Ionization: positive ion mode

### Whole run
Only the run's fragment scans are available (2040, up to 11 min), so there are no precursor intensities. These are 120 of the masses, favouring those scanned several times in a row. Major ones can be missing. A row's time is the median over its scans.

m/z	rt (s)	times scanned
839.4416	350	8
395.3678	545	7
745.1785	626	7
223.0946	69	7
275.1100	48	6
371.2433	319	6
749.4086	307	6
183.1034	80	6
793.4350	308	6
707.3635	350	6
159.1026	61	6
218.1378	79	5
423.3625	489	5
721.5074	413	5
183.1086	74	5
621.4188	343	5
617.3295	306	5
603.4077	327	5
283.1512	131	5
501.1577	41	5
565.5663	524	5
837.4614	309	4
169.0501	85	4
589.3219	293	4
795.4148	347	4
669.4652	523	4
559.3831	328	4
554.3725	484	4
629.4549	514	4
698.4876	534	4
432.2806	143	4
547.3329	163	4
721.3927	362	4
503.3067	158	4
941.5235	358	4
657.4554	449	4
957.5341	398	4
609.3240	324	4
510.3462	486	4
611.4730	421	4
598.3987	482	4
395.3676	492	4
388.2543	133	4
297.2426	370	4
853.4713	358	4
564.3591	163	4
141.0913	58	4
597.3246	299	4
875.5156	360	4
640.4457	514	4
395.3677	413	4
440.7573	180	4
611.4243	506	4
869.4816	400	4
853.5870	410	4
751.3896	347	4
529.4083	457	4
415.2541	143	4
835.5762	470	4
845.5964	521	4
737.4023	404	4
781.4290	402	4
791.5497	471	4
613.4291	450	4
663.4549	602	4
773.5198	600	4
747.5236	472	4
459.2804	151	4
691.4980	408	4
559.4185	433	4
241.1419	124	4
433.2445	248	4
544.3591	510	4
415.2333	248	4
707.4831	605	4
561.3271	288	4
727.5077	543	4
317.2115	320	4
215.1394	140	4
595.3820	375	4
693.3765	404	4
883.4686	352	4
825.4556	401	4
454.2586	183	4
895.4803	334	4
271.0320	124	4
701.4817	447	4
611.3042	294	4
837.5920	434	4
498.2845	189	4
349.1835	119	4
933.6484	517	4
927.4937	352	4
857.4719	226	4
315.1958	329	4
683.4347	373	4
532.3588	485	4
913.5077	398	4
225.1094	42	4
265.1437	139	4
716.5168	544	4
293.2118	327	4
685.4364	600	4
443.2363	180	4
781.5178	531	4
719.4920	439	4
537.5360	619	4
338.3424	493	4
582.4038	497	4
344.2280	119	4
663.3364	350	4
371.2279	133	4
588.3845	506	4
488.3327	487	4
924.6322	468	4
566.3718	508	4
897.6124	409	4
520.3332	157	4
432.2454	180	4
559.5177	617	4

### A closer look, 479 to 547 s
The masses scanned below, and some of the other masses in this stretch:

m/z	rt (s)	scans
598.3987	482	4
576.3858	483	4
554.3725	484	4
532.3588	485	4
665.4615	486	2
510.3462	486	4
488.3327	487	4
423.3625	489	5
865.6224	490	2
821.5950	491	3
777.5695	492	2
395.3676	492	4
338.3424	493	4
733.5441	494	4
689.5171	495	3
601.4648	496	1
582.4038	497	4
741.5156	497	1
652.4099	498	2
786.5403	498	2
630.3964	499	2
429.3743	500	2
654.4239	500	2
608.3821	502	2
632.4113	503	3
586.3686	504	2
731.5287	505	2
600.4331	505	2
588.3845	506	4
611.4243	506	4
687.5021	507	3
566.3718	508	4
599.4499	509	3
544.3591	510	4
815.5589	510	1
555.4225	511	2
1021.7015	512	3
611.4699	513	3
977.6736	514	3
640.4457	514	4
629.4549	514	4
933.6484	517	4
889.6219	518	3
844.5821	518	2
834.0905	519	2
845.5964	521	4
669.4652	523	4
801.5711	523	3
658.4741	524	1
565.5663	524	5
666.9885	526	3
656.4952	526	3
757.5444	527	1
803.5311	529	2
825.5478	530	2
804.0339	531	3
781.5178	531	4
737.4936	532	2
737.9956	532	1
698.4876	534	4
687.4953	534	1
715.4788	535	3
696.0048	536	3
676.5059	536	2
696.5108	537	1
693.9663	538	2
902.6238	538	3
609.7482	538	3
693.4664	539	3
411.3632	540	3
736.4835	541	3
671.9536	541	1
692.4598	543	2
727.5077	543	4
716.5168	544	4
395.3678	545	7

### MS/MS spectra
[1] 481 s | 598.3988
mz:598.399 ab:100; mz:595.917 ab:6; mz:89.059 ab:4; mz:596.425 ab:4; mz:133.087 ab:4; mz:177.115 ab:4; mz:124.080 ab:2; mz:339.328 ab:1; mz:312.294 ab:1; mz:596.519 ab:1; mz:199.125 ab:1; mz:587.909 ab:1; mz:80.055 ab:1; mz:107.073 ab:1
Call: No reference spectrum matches. No confident formula. By mass alone: 89.059 C4H9O2+.

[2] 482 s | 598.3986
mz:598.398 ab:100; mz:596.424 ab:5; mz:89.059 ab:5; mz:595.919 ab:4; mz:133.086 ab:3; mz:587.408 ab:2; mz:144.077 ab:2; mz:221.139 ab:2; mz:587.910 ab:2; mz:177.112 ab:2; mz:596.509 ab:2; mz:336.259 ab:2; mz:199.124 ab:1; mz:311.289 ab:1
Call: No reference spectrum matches. No confident formula. By mass alone: 89.059 C4H9O2+.

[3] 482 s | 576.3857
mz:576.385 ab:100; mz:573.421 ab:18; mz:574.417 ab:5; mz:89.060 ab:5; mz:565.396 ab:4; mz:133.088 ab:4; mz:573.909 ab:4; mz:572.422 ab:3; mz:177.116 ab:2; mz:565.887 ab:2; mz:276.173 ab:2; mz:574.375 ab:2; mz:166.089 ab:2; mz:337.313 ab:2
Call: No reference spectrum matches. No confident formula. By mass alone: 89.060 C4H9O2+.

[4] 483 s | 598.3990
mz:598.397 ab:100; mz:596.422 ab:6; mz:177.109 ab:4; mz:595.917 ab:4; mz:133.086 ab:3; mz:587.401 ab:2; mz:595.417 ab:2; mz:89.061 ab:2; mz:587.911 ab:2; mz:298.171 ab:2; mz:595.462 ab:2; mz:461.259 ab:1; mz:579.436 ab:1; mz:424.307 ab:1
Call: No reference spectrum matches. No confident formula.

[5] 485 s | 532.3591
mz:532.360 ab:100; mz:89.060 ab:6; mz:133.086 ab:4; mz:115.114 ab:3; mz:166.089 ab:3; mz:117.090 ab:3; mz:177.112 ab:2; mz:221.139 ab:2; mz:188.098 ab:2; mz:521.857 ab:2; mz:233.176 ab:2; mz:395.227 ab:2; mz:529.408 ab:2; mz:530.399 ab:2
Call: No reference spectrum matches. No confident formula. By mass alone: 89.060 C4H9O2+.

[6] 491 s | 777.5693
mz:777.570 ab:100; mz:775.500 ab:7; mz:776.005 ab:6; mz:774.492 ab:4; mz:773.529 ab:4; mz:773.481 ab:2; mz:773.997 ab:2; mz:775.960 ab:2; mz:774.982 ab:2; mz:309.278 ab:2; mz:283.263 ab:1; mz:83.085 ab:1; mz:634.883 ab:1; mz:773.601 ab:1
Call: The ion is C40H82NaO12+. Another ion of the same compound would help confirm this.

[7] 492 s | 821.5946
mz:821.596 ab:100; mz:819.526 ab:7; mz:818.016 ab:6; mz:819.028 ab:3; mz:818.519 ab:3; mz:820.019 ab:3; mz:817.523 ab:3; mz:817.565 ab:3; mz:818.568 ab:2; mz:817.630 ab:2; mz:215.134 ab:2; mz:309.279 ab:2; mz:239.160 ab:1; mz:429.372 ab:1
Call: Ion formula probably C42H86NaO13+. Another ion of the same compound would help confirm this.

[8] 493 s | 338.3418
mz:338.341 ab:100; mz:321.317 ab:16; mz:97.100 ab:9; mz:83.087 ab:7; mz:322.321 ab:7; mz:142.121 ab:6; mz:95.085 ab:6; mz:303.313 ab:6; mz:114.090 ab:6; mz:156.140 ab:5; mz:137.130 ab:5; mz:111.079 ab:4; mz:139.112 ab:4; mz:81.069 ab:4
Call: The ion is C22H44NO+. A better scan would help confirm this.

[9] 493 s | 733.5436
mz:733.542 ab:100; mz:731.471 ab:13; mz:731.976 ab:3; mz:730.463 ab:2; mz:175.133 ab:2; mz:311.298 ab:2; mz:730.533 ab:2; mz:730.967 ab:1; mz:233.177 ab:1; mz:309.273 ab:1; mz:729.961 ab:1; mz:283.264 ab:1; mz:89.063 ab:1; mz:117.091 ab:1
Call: Ion formula probably C38H78NaO11+. Another ion of the same compound would help confirm this.

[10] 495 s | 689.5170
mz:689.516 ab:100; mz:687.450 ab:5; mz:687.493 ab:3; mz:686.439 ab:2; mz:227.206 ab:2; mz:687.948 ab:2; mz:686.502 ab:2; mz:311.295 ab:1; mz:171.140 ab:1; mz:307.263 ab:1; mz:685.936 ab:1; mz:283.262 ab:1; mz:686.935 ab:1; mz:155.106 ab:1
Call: Ion formula probably C36H74NaO10+. Another ion of the same compound would help confirm this.

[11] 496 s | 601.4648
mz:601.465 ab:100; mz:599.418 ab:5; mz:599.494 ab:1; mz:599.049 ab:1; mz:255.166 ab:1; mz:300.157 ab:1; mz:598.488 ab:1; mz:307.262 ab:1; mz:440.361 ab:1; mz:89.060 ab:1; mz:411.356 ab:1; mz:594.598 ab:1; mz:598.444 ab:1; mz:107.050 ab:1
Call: Ion formula probably C32H66NaO8+. Another ion of the same compound would help confirm this.

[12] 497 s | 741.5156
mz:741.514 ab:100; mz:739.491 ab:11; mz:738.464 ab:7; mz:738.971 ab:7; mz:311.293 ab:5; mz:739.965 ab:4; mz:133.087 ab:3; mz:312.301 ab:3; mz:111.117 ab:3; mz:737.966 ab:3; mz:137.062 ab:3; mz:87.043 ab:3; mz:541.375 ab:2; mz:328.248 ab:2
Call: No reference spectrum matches. No confident formula. By mass alone: 111.117 C8H15+, 87.043 C4H7O2+.

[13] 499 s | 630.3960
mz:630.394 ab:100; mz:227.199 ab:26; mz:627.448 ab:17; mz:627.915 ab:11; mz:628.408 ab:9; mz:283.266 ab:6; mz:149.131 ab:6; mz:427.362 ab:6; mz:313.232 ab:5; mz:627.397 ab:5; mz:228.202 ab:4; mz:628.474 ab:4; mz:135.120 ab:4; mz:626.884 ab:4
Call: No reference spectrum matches. No confident formula.

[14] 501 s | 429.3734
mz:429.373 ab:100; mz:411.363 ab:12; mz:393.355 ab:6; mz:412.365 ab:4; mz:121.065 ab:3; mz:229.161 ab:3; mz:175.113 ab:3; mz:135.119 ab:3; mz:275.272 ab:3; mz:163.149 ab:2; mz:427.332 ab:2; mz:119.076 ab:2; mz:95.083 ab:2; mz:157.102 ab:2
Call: The ion is C29H49O2+.

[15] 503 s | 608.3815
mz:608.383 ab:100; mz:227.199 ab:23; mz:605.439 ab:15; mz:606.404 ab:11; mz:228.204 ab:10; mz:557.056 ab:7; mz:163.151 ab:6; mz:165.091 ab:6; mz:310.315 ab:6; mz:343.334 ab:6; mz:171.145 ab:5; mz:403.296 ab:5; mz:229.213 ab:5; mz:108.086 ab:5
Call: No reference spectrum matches. No confident formula. By mass alone: 165.091 C10H13O2+.

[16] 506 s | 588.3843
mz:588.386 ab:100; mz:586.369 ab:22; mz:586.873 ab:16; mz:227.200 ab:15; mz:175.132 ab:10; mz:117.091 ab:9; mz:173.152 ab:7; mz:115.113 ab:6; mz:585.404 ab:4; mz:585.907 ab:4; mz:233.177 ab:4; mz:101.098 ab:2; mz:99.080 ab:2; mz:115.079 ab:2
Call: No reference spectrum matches. No confident formula. By mass alone: 117.091 C6H13O2+, 99.080 C6H11O+.

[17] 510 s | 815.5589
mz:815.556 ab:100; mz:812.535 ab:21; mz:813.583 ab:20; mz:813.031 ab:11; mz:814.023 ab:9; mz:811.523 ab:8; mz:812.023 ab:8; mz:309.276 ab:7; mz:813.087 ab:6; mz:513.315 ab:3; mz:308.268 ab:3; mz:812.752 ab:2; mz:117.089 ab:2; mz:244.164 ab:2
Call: Ion formula probably C42H82NNaO10P+. The selected precursor is its M+1 isotope peak.

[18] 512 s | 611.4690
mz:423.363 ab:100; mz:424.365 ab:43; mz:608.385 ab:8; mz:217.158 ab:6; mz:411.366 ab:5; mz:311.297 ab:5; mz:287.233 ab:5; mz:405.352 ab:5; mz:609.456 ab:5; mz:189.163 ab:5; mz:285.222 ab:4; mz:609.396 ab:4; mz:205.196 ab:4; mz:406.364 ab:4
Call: Likely formula C39H62O5 ([M+H]+, ion C39H63O5+). A better scan would help confirm this. (p = 0.80).
Peak formulas, by exact mass:
423.363 C30H47O+
405.352 C30H45+
285.222 C20H29O+
217.158 C15H21O+
205.196 C15H25+
189.163 C14H21+

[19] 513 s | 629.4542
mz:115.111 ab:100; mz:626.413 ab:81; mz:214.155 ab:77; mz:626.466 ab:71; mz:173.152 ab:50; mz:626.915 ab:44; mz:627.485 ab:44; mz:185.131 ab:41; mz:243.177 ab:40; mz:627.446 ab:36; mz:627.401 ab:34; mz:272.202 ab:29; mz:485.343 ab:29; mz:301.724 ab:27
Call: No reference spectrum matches. No confident formula. By mass alone: 115.111 C7H15O+.

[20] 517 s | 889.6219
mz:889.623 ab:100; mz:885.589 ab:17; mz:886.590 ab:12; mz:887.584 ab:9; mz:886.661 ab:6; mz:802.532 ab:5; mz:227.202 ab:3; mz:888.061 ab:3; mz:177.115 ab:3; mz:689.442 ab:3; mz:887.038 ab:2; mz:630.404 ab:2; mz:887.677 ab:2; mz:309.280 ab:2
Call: Ion formula probably C46H90NaO14+. A better scan would help confirm this.

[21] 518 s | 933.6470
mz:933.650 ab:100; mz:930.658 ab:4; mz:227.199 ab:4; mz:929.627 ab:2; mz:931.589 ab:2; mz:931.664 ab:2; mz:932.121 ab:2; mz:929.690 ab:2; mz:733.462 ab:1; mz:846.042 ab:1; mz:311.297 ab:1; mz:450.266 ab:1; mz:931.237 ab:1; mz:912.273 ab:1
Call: Ion formula probably C48H94NaO15+. Another ion of the same compound would help confirm this.

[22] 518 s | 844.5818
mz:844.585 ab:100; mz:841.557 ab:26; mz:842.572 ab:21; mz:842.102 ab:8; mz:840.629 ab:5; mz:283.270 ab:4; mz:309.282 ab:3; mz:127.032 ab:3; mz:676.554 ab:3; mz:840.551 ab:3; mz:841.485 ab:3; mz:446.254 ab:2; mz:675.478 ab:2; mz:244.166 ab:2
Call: Ion formula probably C47H84NNaO8P+. Another ion of the same compound would help confirm this.

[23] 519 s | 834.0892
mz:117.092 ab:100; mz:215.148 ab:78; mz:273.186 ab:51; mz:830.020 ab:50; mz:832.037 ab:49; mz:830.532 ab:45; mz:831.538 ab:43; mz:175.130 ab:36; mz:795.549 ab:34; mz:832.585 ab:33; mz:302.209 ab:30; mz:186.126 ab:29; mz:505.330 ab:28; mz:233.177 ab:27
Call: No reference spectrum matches. No confident formula. By mass alone: 117.092 C6H13O2+.

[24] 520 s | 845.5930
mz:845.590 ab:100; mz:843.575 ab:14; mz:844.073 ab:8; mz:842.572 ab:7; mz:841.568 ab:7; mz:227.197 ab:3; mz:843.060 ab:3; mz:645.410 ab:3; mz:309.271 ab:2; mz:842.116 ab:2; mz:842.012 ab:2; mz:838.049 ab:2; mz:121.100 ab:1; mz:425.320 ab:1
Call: Ion formula probably C44H86NaO13+. A better scan would help confirm this.

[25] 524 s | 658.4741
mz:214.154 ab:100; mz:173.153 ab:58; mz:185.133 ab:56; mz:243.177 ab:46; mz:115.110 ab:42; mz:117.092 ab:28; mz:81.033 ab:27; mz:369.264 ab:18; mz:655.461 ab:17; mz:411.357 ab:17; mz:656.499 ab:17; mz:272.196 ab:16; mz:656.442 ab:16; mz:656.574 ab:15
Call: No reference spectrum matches. No confident formula. By mass alone: 81.033 C5H5O+.

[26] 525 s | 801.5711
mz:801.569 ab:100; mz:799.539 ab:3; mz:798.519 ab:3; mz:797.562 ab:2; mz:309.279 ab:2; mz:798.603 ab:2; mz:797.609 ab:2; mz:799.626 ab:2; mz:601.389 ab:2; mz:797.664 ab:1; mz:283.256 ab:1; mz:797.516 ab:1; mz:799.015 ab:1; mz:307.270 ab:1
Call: Ion formula probably C42H82NaO12+. A better scan would help confirm this.

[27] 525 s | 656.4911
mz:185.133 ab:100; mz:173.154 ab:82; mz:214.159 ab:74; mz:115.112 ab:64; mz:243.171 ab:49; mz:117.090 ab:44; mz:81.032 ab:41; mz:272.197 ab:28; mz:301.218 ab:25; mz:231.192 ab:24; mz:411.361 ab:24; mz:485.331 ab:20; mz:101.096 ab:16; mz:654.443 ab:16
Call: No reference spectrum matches. No confident formula. By mass alone: 173.154 C10H21O2+, 115.112 C7H15O+, 101.096 C6H13O+.

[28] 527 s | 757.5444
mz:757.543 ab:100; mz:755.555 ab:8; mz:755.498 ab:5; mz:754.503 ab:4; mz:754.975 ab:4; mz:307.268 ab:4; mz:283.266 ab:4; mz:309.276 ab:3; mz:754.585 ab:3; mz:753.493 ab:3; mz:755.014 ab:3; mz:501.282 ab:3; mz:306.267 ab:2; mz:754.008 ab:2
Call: Ion formula probably C40H78NaO11+. Another ion of the same compound would help confirm this.

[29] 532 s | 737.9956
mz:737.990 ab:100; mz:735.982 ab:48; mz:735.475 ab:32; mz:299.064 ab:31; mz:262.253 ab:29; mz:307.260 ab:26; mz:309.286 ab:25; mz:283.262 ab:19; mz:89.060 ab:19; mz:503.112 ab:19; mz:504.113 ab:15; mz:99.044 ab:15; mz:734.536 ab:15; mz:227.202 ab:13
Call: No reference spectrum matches. No confident formula. By mass alone: 99.044 C5H7O2+, 89.060 C4H9O2+.

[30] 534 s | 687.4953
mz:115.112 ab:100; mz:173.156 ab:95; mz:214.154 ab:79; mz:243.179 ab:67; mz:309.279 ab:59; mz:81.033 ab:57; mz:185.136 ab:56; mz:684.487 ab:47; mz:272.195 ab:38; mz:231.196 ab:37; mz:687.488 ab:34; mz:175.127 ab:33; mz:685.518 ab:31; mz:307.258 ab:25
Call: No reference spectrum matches. No confident formula. By mass alone: 115.112 C7H15O+.

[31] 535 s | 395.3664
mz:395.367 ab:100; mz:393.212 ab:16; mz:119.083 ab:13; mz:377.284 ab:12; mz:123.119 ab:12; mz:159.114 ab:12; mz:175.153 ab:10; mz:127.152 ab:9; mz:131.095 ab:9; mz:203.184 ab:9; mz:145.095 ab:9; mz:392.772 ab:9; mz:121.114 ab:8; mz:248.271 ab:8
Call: Ion formula probably C29H47+. A better scan would help confirm this.

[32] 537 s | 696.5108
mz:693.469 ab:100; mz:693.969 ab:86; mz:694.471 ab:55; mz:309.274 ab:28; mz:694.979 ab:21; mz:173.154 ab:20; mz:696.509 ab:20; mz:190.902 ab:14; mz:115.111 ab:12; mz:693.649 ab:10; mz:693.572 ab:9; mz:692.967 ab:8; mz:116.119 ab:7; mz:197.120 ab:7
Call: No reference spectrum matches. No confident formula. By mass alone: 173.154 C10H21O2+, 116.119 C5H14N3+.

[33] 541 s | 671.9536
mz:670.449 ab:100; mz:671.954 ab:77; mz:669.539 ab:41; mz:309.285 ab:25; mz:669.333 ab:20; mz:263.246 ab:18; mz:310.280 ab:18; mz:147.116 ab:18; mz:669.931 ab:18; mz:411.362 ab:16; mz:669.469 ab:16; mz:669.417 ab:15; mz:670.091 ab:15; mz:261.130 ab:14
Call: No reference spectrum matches. No confident formula. By mass alone: 147.116 C11H15+.

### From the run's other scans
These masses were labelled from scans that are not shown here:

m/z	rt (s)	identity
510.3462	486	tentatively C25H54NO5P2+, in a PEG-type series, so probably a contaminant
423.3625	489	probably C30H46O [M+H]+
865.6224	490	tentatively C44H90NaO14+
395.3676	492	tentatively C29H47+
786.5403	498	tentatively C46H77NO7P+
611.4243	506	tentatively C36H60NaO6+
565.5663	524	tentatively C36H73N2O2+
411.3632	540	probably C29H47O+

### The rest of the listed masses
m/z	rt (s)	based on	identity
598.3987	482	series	likely a PEG-type polymer or detergent, in a series 44.026 Da apart in neutral mass
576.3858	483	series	likely a PEG-type polymer or detergent, in a series 44.026 Da apart in neutral mass
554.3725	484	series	likely a PEG-type polymer or detergent, in a series 44.026 Da apart in neutral mass
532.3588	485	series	likely a PEG-type polymer or detergent, in a series 44.026 Da apart in neutral mass
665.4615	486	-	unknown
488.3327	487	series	likely a PEG-type polymer or detergent, in a series 44.026 Da apart in neutral mass
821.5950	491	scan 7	tentatively C42H86NaO13+
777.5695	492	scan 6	probably C40H82NaO12+
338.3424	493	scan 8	probably C22H44NO+
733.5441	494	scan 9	tentatively C38H78NaO11+
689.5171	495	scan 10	tentatively C36H74NaO10+
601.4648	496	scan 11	tentatively C32H66NaO8+
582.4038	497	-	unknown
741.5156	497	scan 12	unknown
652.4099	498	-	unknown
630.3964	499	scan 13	unknown
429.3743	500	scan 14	probably C29H49O2+
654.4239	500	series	likely a PEG-type polymer or detergent, in a series 44.026 Da apart in neutral mass
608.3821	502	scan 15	unknown
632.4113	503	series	likely a PEG-type polymer or detergent, in a series 44.026 Da apart in neutral mass
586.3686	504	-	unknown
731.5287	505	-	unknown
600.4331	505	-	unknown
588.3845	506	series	likely a PEG-type polymer or detergent, in a series 44.026 Da apart in neutral mass
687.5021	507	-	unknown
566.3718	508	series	likely a PEG-type polymer or detergent, in a series 44.026 Da apart in neutral mass
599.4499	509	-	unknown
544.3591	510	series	likely a PEG-type polymer or detergent, in a series 44.026 Da apart in neutral mass
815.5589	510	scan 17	perhaps an isotope peak of C42H82NNaO10P+
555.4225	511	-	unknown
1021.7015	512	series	likely a PEG-type polymer or detergent, in a series 44.026 Da apart in neutral mass
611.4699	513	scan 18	probably C39H62O5 [M+H]+
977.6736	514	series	likely a PEG-type polymer or detergent, in a series 44.026 Da apart in neutral mass
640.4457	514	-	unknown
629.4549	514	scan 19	unknown
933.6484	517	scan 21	tentatively C48H94NaO15+, in a PEG-type series, so probably a contaminant
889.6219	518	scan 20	tentatively C46H90NaO14+, in a PEG-type series, so probably a contaminant
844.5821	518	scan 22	tentatively C47H84NNaO8P+
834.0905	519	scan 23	unknown
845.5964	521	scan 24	tentatively C44H86NaO13+, in a PEG-type series, so probably a contaminant
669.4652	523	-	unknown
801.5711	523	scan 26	tentatively C42H82NaO12+, in a PEG-type series, so probably a contaminant
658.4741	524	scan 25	unknown
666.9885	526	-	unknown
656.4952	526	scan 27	unknown
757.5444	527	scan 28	tentatively C40H78NaO11+, in a PEG-type series, so probably a contaminant
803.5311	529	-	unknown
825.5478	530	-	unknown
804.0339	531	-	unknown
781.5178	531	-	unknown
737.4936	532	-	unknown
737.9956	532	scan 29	unknown
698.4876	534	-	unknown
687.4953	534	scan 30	unknown
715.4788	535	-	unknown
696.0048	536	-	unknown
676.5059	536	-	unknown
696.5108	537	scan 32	unknown
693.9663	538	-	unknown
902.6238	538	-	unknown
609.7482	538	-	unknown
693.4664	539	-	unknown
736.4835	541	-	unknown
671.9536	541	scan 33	unknown
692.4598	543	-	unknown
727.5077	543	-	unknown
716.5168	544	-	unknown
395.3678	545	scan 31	tentatively C29H47+